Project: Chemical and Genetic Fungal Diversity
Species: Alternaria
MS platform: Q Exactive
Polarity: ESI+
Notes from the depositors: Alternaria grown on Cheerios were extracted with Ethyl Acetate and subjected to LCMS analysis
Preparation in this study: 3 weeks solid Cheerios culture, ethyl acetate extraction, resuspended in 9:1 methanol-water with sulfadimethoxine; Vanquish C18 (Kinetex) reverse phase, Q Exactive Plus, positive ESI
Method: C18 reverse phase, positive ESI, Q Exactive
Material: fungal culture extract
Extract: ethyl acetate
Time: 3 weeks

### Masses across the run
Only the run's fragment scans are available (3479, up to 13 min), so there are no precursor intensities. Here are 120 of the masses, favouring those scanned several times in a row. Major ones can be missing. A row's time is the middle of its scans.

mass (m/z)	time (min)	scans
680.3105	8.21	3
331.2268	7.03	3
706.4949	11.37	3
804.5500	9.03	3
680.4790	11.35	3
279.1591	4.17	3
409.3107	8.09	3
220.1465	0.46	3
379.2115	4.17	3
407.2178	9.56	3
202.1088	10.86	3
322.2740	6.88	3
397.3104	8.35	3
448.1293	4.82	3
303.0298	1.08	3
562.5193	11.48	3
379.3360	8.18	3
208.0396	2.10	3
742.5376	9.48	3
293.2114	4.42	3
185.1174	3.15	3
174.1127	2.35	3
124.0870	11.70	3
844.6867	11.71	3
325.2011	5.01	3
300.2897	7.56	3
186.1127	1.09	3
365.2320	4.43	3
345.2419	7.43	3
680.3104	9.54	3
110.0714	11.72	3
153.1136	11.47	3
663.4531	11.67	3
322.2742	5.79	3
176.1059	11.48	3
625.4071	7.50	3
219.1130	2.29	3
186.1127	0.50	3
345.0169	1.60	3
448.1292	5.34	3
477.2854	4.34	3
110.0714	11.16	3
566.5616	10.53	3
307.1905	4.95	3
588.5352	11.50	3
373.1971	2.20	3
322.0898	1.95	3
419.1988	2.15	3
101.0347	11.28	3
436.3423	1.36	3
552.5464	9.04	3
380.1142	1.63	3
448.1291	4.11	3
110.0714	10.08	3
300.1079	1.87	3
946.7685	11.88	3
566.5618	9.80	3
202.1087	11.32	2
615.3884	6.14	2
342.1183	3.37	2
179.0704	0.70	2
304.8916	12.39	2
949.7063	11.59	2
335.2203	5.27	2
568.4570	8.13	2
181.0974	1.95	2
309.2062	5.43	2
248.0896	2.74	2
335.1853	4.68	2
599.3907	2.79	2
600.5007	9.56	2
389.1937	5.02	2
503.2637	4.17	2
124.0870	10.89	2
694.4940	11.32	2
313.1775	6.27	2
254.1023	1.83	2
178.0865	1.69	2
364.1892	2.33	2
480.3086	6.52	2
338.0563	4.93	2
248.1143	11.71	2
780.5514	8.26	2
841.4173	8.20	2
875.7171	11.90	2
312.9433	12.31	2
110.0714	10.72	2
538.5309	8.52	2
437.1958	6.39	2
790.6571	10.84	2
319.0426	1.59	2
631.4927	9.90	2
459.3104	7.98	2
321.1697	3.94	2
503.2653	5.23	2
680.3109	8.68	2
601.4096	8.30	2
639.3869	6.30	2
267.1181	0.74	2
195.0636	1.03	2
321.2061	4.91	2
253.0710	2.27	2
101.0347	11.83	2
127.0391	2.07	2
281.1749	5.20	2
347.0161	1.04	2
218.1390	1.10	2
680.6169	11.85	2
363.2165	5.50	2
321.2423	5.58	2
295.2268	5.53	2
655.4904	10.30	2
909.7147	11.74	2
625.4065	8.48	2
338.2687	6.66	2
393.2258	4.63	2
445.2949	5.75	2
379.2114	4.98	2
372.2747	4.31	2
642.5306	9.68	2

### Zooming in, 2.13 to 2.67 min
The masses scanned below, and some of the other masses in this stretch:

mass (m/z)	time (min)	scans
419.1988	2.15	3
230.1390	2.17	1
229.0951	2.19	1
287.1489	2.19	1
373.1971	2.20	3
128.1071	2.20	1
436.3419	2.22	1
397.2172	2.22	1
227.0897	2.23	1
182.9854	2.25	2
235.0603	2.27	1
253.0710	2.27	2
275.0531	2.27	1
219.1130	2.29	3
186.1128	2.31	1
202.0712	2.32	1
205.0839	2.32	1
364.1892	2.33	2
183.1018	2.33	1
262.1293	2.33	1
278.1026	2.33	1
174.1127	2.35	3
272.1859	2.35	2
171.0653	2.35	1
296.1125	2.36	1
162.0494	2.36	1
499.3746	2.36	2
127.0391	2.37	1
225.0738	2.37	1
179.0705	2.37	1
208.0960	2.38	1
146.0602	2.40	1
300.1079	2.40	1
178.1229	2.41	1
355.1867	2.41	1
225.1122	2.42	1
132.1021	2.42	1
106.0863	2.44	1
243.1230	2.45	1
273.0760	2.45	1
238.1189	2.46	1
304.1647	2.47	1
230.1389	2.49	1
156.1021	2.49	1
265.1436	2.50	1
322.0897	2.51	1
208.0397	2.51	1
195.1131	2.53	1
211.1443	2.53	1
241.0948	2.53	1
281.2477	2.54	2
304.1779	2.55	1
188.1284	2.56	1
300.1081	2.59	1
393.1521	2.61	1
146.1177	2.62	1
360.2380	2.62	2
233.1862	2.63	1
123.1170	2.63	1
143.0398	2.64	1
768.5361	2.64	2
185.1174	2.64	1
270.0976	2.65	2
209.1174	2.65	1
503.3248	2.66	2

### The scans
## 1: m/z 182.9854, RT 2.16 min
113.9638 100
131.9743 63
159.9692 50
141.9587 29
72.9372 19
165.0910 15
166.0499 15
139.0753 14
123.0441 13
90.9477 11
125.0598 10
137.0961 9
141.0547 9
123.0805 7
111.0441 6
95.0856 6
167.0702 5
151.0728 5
Likely iron adduct ion: FeC5H7N2O2+. This scan alone may not settle the call. (p = 0.92)

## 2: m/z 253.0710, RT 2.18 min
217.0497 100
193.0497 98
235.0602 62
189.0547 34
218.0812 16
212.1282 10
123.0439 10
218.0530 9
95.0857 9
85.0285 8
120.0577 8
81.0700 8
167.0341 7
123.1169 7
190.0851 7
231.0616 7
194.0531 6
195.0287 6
Ion C12H13O6+, likely [M+H]+ of C12H12O6; structure open. (p = 0.98).
Candidates for C12H12O6 [M+H]+, with the chance of each:
CC1(O)CC(=O)c2c(CC(=O)O)cc(O)cc2O1 (in silico): 0.12
other: 0.88
Annotated peaks:
81.0700 C6H9+ loss of C6H4O6
85.0285 C4H5O2+ loss of C8H8O4
123.0439 C7H7O2+ loss of C5H6O4
167.0341 C8H7O4+ loss of C4H6O2
189.0547 C11H9O3+ loss of CH2O2 + H2O
193.0497 C10H9O4+ loss of C2H4O2
195.0287 C9H7O5+ loss of C3H6O
217.0497 C12H9O4+ loss of 2 H2O
235.0602 C12H11O5+ loss of H2O

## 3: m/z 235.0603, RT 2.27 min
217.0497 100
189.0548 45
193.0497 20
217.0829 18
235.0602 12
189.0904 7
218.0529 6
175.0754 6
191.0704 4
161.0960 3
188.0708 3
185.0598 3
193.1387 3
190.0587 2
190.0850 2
Comes out with scan 2, and together they fit one molecule, C12H12O6, as [M+H]+ there and [M+H-H2O]+ here. That would make the ion C12H11O5+.
Candidates for C12H10O5 [M+H]+, with the chance of each:
Cc1cc(=O)c2c(CC(=O)O)cc(O)cc2o1: 0.12
Anhydrobrazilic Acid, COc1ccc2c(=O)c(CC(=O)O)coc2c1: 0.08
6-acetyl-5,7-dihydroxy-2-methylchromen-4-one, CC(=O)c1c(O)cc2oc(C)cc(=O)c2c1O: 0.04
other: 0.76
Annotated peaks:
189.0548 C11H9O3+ loss of CH2O2
191.0704 C11H11O3+ loss of CO2
193.0497 C10H9O4+ loss of C2H2O
217.0497 C12H9O4+ loss of H2O
235.0602 precursor

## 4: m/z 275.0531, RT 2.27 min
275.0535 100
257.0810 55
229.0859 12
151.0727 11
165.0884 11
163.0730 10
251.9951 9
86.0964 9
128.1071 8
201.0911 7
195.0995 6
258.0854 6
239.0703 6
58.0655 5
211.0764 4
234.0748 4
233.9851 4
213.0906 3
Appears at about the same time as scan 2, and the two masses fit one molecule, C12H12O6, as [M+H]+ there and [M+Na]+ here. Going by this scan only: Small ions: 58.0655 C3H8N+. Formula: undetermined. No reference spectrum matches.

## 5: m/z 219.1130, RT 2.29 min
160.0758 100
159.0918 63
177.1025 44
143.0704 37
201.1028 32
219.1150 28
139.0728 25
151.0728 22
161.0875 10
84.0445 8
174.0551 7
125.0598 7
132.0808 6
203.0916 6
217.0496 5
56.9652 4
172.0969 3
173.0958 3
Ion C12H15N2O2+, likely [M+H]+ of C12H14N2O2; structure open. (p = 0.82). Class: Indoles and derivatives.
Annotated peaks:
84.0445 C4H6NO+ loss of C8H9NO
125.0598 C7H9O2+ loss of C5H6N2
132.0808 C9H10N+ loss of C3H5NO2
159.0918 C10H11N2+ loss of C2H4O2
160.0758 C10H10NO+ loss of C2H5NO
174.0551 C10H8NO2+ loss of C2H7N
177.1025 C10H13N2O+ loss of C2H2O
201.1028 C12H13N2O+ loss of H2O
219.1150 precursor

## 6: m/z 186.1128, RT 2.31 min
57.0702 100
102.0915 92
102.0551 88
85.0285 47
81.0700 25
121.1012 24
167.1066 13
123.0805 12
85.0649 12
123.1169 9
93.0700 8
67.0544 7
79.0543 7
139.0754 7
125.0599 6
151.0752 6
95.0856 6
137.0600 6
Ion C9H16NO3+, likely [M+H]+ of C9H15NO3; structure open. (p = 0.82).
Candidates for C9H15NO3 [M+H]+, with the chance of each:
CC(=O)CC(=O)NC(=O)CC(C)C (in silico): 0.07
2-methyl-N-(3-oxobutanoyl)butanamide, CCC(C)C(=O)NC(=O)CC(C)=O: 0.06
N-(3-oxobutanoyl)pentanamide, CCCCC(=O)NC(=O)CC(C)=O: 0.04
other: 0.83
Annotated peaks:
57.0702 C4H9+ loss of C5H7NO3
67.0544 C5H7+ loss of C4H9NO3
79.0543 C6H7+ loss of C3H9NO3
81.0700 C6H9+ loss of C3H7NO3
85.0285 C4H5O2+ loss of C5H11NO
85.0649 C5H9O+ loss of C4H7NO2
93.0700 C7H9+ loss of C2H7NO3
95.0856 C7H11+ loss of C2H5NO3
102.0551 C4H8NO2+ loss of C5H8O
102.0915 C5H12NO+ loss of C4H4O2
123.0805 C8H11O+ loss of CH5NO2
125.0599 C7H9O2+ loss of C2H7NO
137.0600 C8H9O2+
139.0754 C8H11O2+ loss of CH5NO
151.0752 C9H11O2+ loss of H2O + NH3

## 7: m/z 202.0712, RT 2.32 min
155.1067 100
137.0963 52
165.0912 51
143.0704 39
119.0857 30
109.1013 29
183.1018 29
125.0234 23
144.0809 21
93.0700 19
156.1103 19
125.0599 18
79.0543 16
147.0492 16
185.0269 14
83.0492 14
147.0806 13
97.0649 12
Ion formula probably C8H12NO5+. This scan alone may not settle the call. Some main peaks are unassigned, so the spectrum may be mixed.

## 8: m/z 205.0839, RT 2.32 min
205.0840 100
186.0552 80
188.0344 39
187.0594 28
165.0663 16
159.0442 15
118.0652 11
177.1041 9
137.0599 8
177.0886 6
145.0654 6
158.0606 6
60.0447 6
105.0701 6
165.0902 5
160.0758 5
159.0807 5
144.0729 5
Ion formula probably C10H14NaO3+. This scan alone may not settle the call. Some main peaks are unassigned, so the spectrum may be mixed.

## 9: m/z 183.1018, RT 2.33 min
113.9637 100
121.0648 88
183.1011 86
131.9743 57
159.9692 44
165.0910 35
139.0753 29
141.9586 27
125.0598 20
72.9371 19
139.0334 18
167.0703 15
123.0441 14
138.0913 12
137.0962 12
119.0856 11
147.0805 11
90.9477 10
Ion formula C10H15O3+; adduct and structure open.

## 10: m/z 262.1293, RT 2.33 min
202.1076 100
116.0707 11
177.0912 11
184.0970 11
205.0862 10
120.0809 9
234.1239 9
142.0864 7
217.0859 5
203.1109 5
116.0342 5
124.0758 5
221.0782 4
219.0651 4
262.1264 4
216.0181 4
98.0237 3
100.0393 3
Ion C11H20NO6+, likely [M+H]+ of C11H19NO6; structure open. (p = 0.92).
Candidates for C11H19NO6 [M+H]+, with the chance of each:
CC(=O)OCC(C)(C)C(O)C(=O)NCCC(=O)O (in silico): 0.13
CC(=O)OC(=O)CCNC(=O)C(O)C(C)(C)CO: 0.06
other: 0.81
Annotated peaks:
116.0342 C4H6NO3+ loss of C7H14O3
116.0707 C5H10NO2+ loss of C6H10O4
120.0809 C8H10N+
124.0758 C7H10NO+ loss of C4H10O5
142.0864 C7H12NO2+ loss of C4H8O4
184.0970 C9H14NO3+ loss of C2H6O3
202.1076 C9H16NO4+ loss of C2H4O2
262.1264 precursor

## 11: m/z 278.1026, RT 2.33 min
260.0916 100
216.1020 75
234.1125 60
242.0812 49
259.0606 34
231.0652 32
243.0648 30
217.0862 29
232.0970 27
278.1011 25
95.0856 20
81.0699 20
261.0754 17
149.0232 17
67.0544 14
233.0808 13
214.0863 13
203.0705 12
Ion formula C14H16NO5+; adduct and structure open. (p = 0.99).
Annotated peaks:
67.0544 C5H7+
81.0699 C6H9+ loss of C8H7NO5
95.0856 C7H11+ loss of C7H5NO5
149.0232 C8H5O3+ loss of C6H11NO2
203.0705 C12H11O3+ loss of C2H5NO2
214.0863 C13H12NO2+ loss of CH2O2 + H2O
216.1020 C13H14NO2+ loss of CH2O3
217.0862 C13H13O3+ loss of CH3NO2
231.0652 C13H11O4+ loss of CH5NO
232.0970 C13H14NO3+ loss of CH2O2
233.0808 C13H13O4+ loss of CH3NO
234.1125 C13H16NO3+ loss of CO2
242.0812 C14H12NO3+ loss of 2 H2O
243.0648 C14H11O4+ loss of H2O + NH3
260.0916 C14H14NO4+ loss of H2O
261.0754 C14H13O5+ loss of NH3
278.1011 precursor

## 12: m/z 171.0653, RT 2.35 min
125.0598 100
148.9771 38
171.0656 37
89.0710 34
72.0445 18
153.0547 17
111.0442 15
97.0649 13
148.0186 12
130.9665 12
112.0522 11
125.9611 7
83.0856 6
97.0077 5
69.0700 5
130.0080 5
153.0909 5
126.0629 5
Ion C8H11O4+, likely [M+H]+ of C8H10O4; structure open. (p = 0.99).
Candidates for C8H10O4 [M+H]+, with the chance of each:
Penicillic acid, C=C(C)C(=O)C(=CC(=O)O)OC: 0.15
5-hydroxy-4-methoxy-5-prop-1-en-2-ylfuran-2-one, C=C(C)C1(O)OC(=O)C=C1OC: 0.06
other: 0.79
Annotated peaks:
69.0700 C5H9+ loss of C3H2O4
83.0856 C6H11+ loss of C2O4
97.0649 C6H9O+ loss of C2H2O3
111.0442 C6H7O2+ loss of C2H4O2
125.0598 C7H9O2+ loss of CH2O2
153.0547 C8H9O3+ loss of H2O
171.0656 precursor

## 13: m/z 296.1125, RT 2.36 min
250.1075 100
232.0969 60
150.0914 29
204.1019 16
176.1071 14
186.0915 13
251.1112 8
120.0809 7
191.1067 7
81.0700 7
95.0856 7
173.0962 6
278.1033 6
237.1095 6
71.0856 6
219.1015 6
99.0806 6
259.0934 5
Ion C14H18NO6+, likely [M+H]+ of C14H17NO6; structure open. (p = 0.96).
Annotated peaks:
71.0856 C5H11+
81.0700 C6H9+
95.0856 C7H11+
99.0806 C6H11O+ loss of C8H7NO5
120.0809 C8H10N+ loss of C6H8O6
150.0914 C9H12NO+ loss of C5H6O5
173.0962 C12H13O+ loss of C2H5NO5
176.1071 C11H14NO+ loss of C3H4O5
186.0915 C12H12NO+ loss of C2H6O5
191.1067 C12H15O2+ loss of C2H3NO4
204.1019 C12H14NO2+ loss of C2H4O4
219.1015 C13H15O3+ loss of CH3NO3
232.0969 C13H14NO3+ loss of CH2O2 + H2O
250.1075 C13H16NO4+ loss of CH2O2
278.1033 C14H16NO5+ loss of H2O

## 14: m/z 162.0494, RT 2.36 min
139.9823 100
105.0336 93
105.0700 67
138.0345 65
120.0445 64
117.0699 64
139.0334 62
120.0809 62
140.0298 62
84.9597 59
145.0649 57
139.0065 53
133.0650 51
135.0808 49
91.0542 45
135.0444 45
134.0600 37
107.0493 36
Small ions: 117.0699 C9H9+, 91.0542 C7H7+. Formula: undetermined. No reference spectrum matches.

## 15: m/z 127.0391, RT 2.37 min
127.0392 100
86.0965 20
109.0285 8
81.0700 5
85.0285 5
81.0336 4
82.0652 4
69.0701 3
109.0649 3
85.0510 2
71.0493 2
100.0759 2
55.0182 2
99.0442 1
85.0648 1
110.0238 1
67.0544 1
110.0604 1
Losses from the precursor: H2O to 109.0285, C2H2O to 85.0285, CH2O2 to 81.0336. Small ions: 109.0285 C6H5O2+, 99.0442 C5H7O2+, 85.0285 C4H5O2+, 81.0336 C5H5O+, 71.0493 C4H7O+, 67.0544 C5H7+, 55.0182 C3H3O+. Formula: undetermined. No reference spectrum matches.

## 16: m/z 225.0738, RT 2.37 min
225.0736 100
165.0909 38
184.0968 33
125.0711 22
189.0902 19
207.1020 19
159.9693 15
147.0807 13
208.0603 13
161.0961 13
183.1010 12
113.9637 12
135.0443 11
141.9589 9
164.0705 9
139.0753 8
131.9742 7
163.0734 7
Ion formula probably C9H14NaO5+. This scan alone may not settle the call. Some main peaks are unassigned, so the spectrum may be mixed.

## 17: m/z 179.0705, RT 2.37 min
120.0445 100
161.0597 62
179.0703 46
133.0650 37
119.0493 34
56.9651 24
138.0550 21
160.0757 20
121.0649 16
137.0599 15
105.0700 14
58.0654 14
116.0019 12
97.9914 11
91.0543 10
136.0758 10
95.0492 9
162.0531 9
Ion C10H11O3+, likely [M+H]+ of C10H10O3; structure open.

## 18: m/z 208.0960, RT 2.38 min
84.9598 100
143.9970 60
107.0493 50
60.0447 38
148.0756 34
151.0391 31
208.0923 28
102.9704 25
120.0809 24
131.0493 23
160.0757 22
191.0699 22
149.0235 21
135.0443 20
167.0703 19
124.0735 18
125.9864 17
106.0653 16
Ion C11H14NO3+, likely [M+H]+ of C11H13NO3; structure open. (p = 0.76).
Candidates for C11H13NO3 [M+H]+, with the chance of each:
3-acetamido-3-phenylpropanoic acid, CC(=O)NC(CC(=O)O)c1ccccc1: 0.34
other: 0.66
Annotated peaks:
60.0447 C2H6NO+ loss of C9H8O2
106.0653 C7H8N+ loss of C4H6O3
107.0493 C7H7O+ loss of C4H7NO2
120.0809 C8H10N+ loss of C3H4O3
131.0493 C9H7O+ loss of C2H7NO2
135.0443 C8H7O2+ loss of C3H7NO
148.0756 C9H10NO+ loss of C2H4O2
149.0235 C8H5O3+ loss of C3H9N
151.0391 C8H7O3+ loss of C3H7N
160.0757 C10H10NO+ loss of CH4O2
167.0703 C9H11O3+ loss of C2H3N
191.0699 C11H11O3+ loss of NH3

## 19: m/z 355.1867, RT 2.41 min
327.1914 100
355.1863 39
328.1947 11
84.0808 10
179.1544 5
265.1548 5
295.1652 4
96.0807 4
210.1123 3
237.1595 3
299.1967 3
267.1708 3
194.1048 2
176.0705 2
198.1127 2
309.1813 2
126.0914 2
Ion formula C17H27N2O6+; adduct and structure open. (p = 0.99).
Annotated peaks:
84.0808 C5H10N+
179.1544 C11H19N2+ loss of C6H8O6
265.1548 C14H21N2O3+ loss of C3H6O3
295.1652 C15H23N2O4+ loss of C2H4O2
327.1914 C16H27N2O5+ loss of CO
355.1863 precursor

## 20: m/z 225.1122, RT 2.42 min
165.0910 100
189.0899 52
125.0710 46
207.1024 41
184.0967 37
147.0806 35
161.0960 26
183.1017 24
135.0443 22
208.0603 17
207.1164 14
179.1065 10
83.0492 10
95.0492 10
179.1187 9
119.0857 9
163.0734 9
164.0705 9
Ion formula C12H17O4+; adduct and structure open. (p = 0.99).
Annotated peaks:
83.0492 C5H7O+ loss of C7H10O3
95.0492 C6H7O+ loss of C6H10O3
119.0857 C9H11+ loss of C3H6O4
135.0443 C8H7O2+ loss of C4H10O2
147.0806 C10H11O+ loss of C2H6O3
161.0960 C11H13O+ loss of CH2O2 + H2O
165.0910 C10H13O2+ loss of C2H4O2
179.1065 C11H15O2+ loss of CH2O2
183.1017 C10H15O3+ loss of C2H2O
207.1024 C12H15O3+ loss of H2O

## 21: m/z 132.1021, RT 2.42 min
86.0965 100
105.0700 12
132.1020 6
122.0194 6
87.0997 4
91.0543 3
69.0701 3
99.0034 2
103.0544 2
Ion C6H14NO2+, likely [M+H]+ of C6H13NO2; structure open. (p = 1.00). Class: Carboxylic acids and derivatives.
Candidates for C6H13NO2 [M+H]+, with the chance of each:
Leucine, CC(C)CC(N)C(=O)O: 0.15
Isoleucine, CCC(C)C(N)C(=O)O: 0.04
Norleucine, CCCCC(N)C(=O)O: 0.04
other: 0.77
Annotated peaks:
86.0965 C5H12N+ loss of CH2O2
132.1020 precursor

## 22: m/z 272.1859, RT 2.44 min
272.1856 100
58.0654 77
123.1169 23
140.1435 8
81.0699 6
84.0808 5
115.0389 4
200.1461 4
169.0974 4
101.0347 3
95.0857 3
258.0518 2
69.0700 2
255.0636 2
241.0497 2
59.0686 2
Ion C14H26NO4+, likely [M+H]+ of C14H25NO4; structure open. (p = 0.95).
Candidates for C14H25NO4 [M+H]+, with the chance of each:
COC(=O)CCC(=O)OC1CC(C)(C)NC(C)(C)C1: 0.25
CC1(C)CC(OC(=O)CCCC(=O)O)CC(C)(C)N1: 0.23
CC(CC(=O)OC1CC(C)(C)NC(C)(C)C1)C(=O)O: 0.04
other: 0.48
Annotated peaks:
58.0654 C3H8N+
81.0699 C6H9+ loss of C8H17NO4
84.0808 C5H10N+ loss of C9H16O4
115.0389 C5H7O3+ loss of C9H19NO
123.1169 C9H15+ loss of C5H11NO4
140.1435 C9H18N+ loss of C5H8O4
272.1856 precursor

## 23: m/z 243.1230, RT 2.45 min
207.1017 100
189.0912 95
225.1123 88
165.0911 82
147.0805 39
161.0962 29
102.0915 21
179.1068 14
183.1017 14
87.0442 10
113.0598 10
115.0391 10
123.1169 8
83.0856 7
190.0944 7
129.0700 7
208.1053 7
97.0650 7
Ion C12H19O5+, likely [M+H]+ of C12H18O5; structure open. (p = 0.95).
Annotated peaks:
83.0856 C6H11+ loss of C6H8O5
87.0442 C4H7O2+ loss of C8H12O3
97.0650 C6H9O+ loss of C6H10O4
113.0598 C6H9O2+ loss of C6H10O3
115.0391 C5H7O3+ loss of C7H12O2
123.1169 C9H15+ loss of C3H4O5
129.0700 C10H9+
147.0805 C10H11O+
161.0962 C11H13O+
165.0911 C10H13O2+ loss of C2H6O3
179.1068 C11H15O2+ loss of CH2O2 + H2O
183.1017 C10H15O3+ loss of C2H4O2
189.0912 C12H13O2+ loss of 3 H2O
207.1017 C12H15O3+ loss of 2 H2O
225.1123 C12H17O4+ loss of H2O

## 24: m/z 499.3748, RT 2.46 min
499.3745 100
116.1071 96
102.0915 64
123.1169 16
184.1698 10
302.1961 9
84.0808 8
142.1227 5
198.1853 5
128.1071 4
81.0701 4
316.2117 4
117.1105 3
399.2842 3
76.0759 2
Ion C27H51N2O6+, likely [M+H]+ of C27H50N2O6; structure open. (p = 0.97).
Annotated peaks:
84.0808 C5H10N+
102.0915 C5H12NO+
116.1071 C6H14NO+
123.1169 C9H15+
128.1071 C7H14NO+
142.1227 C8H16NO+
184.1698 C11H22NO+
198.1853 C12H24NO+
302.1961 C15H28NO5+ loss of C12H23NO
499.3745 precursor

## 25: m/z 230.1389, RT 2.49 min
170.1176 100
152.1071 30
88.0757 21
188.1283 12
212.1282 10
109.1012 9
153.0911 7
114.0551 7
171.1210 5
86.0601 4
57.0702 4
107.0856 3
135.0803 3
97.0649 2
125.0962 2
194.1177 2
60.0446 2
Ion formula C11H20NO4+; adduct and structure open. (p = 1.00).
Annotated peaks:
86.0601 C4H8NO+ loss of C7H12O3
88.0757 C4H10NO+ loss of C7H10O3
109.1012 C8H13+ loss of C3H7NO4
114.0551 C5H8NO2+ loss of C6H12O2
152.1071 C9H14NO+ loss of C2H6O3
153.0911 C9H13O2+ loss of C2H7NO2
170.1176 C9H16NO2+ loss of C2H4O2
188.1283 C9H18NO3+ loss of C2H2O
212.1282 C11H18NO3+ loss of H2O

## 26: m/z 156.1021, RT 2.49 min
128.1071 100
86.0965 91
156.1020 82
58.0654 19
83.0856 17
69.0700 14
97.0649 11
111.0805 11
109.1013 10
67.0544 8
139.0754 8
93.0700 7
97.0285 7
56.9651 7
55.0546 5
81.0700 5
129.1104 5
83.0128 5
[M+H]+ of C8H13NO2. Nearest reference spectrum Bemegride, CCC1(C)CC(=O)NC(=O)C1; the fit is partial, so an isomer is as likely.
Annotated peaks:
55.0546 C4H7+ loss of C4H7NO2
67.0544 C5H7+ loss of C3H7NO2
69.0700 C5H9+ loss of C3H5NO2
83.0856 C6H11+ loss of C2H3NO2
86.0965 C5H12N+ loss of C3H2O2
93.0700 C7H9+ loss of CH5NO2
97.0649 C6H9O+ loss of C2H5NO
111.0805 C7H11O+ loss of CH3NO
128.1071 C7H14NO+ loss of CO
139.0754 C8H11O2+ loss of NH3
156.1020 precursor

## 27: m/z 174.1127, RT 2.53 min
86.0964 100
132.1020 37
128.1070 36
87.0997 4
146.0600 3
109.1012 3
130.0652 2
C8H15NO3, seen as [M+H]+. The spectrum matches N-acetyl-l-leucine, CC(=O)NC(CC(C)C)C(=O)O (MSI level 2). The spectrum does not separate it from N-Acetyl-D-allo-isoleucine (CCC(C)C(N=C(C)O)C(=O)O). Compound class: Carboxylic acids and derivatives.
Annotated peaks:
86.0964 C5H12N+ loss of C3H4O3
128.1070 C7H14NO+ loss of CH2O2
132.1020 C6H14NO2+ loss of C2H2O

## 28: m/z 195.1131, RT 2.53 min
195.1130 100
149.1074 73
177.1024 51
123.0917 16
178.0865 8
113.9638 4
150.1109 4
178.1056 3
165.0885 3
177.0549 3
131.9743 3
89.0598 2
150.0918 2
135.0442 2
Ion formula C10H15N2O2+; adduct and structure open. (p = 0.99).
Annotated peaks:
123.0917 C7H11N2+ loss of C3H4O2
149.1074 C9H13N2+ loss of CH2O2
177.1024 C10H13N2O+ loss of H2O
178.0865 C10H12NO2+ loss of NH3
195.1130 precursor

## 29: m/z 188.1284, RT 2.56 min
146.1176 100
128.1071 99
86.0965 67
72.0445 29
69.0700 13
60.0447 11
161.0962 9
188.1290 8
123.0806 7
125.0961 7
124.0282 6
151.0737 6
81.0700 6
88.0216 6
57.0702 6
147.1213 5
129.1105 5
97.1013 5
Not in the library, but it fragments like N-(5-acetamidopentyl)acetamide (CC(=O)NCCCCCNC(C)=O) offset by +0.9840 = +O -HN. So [M+H]+ of C9H17NO3. The scaffold is a hypothesis.
Annotated peaks:
60.0447 C2H6NO+ loss of C7H12O2
69.0700 C5H9+ loss of C4H9NO3
72.0445 C3H6NO+ loss of C6H12O2
86.0965 C5H12N+ loss of C4H6O3
128.1071 C7H14NO+ loss of C2H4O2
146.1176 C7H16NO2+ loss of C2H2O
188.1290 precursor

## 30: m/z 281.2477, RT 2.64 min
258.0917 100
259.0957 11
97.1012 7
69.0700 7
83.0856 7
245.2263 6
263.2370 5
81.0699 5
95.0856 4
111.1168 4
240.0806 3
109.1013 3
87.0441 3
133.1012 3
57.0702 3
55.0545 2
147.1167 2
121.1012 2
Ion formula C18H33O2+; adduct and structure open. Some main peaks are unassigned, so the spectrum may be mixed.

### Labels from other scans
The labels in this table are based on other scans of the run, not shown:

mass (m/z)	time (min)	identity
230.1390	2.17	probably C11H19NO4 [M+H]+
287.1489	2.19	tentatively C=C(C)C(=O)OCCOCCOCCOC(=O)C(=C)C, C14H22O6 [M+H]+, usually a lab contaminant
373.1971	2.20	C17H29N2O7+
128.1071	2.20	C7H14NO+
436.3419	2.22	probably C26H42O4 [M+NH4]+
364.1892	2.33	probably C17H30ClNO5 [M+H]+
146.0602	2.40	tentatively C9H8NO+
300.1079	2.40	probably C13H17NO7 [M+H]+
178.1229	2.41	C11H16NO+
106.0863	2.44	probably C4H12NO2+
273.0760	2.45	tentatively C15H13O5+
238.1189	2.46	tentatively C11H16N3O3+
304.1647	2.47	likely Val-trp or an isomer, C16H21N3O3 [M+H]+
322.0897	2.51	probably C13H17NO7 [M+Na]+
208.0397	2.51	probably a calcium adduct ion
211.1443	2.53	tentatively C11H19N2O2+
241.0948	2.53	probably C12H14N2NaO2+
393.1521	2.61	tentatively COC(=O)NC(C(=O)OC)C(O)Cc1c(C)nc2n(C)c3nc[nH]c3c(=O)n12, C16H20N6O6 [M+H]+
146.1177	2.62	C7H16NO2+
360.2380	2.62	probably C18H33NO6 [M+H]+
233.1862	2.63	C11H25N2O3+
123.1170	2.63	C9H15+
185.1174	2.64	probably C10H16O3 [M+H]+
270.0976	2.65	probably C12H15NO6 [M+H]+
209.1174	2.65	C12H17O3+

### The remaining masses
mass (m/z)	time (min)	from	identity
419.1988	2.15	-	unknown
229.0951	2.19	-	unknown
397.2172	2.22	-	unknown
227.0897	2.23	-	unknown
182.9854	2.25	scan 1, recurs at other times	probably an iron adduct ion (perhaps background, or a peak's tail)
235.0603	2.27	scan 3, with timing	probably [M+H-H2O]+ of the molecule that gives 253.0710 (C12H12O6)
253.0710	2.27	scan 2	probably C12H12O6 [M+H]+
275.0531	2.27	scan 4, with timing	probably [M+Na]+ of the molecule that gives 253.0710 (C12H12O6)
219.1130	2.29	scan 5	probably C12H14N2O2 [M+H]+
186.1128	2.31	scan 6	probably C9H15NO3 [M+H]+
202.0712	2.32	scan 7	tentatively C8H12NO5+ (the spectrum may be mixed)
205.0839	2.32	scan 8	tentatively C10H14NaO3+ (the spectrum may be mixed)
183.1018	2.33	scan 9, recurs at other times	probably C10H15O3+ (perhaps background, or a peak's tail)
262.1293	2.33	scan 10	probably C11H19NO6 [M+H]+
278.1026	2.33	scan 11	C14H16NO5+
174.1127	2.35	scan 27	putatively N-acetyl-l-leucine or an isomer, C8H15NO3 [M+H]+
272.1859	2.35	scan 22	probably C14H25NO4 [M+H]+
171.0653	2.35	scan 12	probably C8H10O4 [M+H]+
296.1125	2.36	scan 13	probably C14H17NO6 [M+H]+
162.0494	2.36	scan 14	unknown
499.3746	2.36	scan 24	probably C27H50N2O6 [M+H]+
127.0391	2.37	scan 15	unknown
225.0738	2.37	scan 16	tentatively C9H14NaO5+ (the spectrum may be mixed)
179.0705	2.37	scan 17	probably C10H10O3 [M+H]+
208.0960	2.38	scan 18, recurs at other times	probably C11H13NO3 [M+H]+ (perhaps background, or a peak's tail)
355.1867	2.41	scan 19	C17H27N2O6+
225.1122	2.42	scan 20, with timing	probably [M+H-H2O]+ of the molecule that gives 243.1230 (C12H18O5)
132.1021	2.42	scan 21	probably C6H13NO2 [M+H]+
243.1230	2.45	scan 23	probably C12H18O5 [M+H]+
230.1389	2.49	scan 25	C11H20NO4+
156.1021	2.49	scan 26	tentatively Bemegride or an isomer, C8H13NO2 [M+H]+
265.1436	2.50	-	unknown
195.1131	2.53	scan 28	C10H15N2O2+
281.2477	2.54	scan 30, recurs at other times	probably C18H33O2+ (the spectrum may be mixed) (perhaps background, or a peak's tail)
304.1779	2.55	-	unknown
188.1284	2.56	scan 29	probably C9H17NO3 [M+H]+
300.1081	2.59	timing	probably [M+H]+ of the molecule that gives 322.0897 (C13H17NO7)
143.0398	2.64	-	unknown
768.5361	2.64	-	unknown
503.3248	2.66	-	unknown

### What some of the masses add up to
- At 2.27 min, 3 masses probably come from one molecule, C12H12O6: 253.0710 [M+H]+, 275.0531 [M+Na]+ and 235.0603 [M+H-H2O]+.
- At 2.45 min, 2 masses probably come from one molecule, C12H18O5: 243.1230 [M+H]+ and 225.1122 [M+H-H2O]+.
- At 2.51 min, 2 masses probably come from one molecule, C13H17NO7: 322.0897 [M+Na]+ and 300.1081 [M+H]+.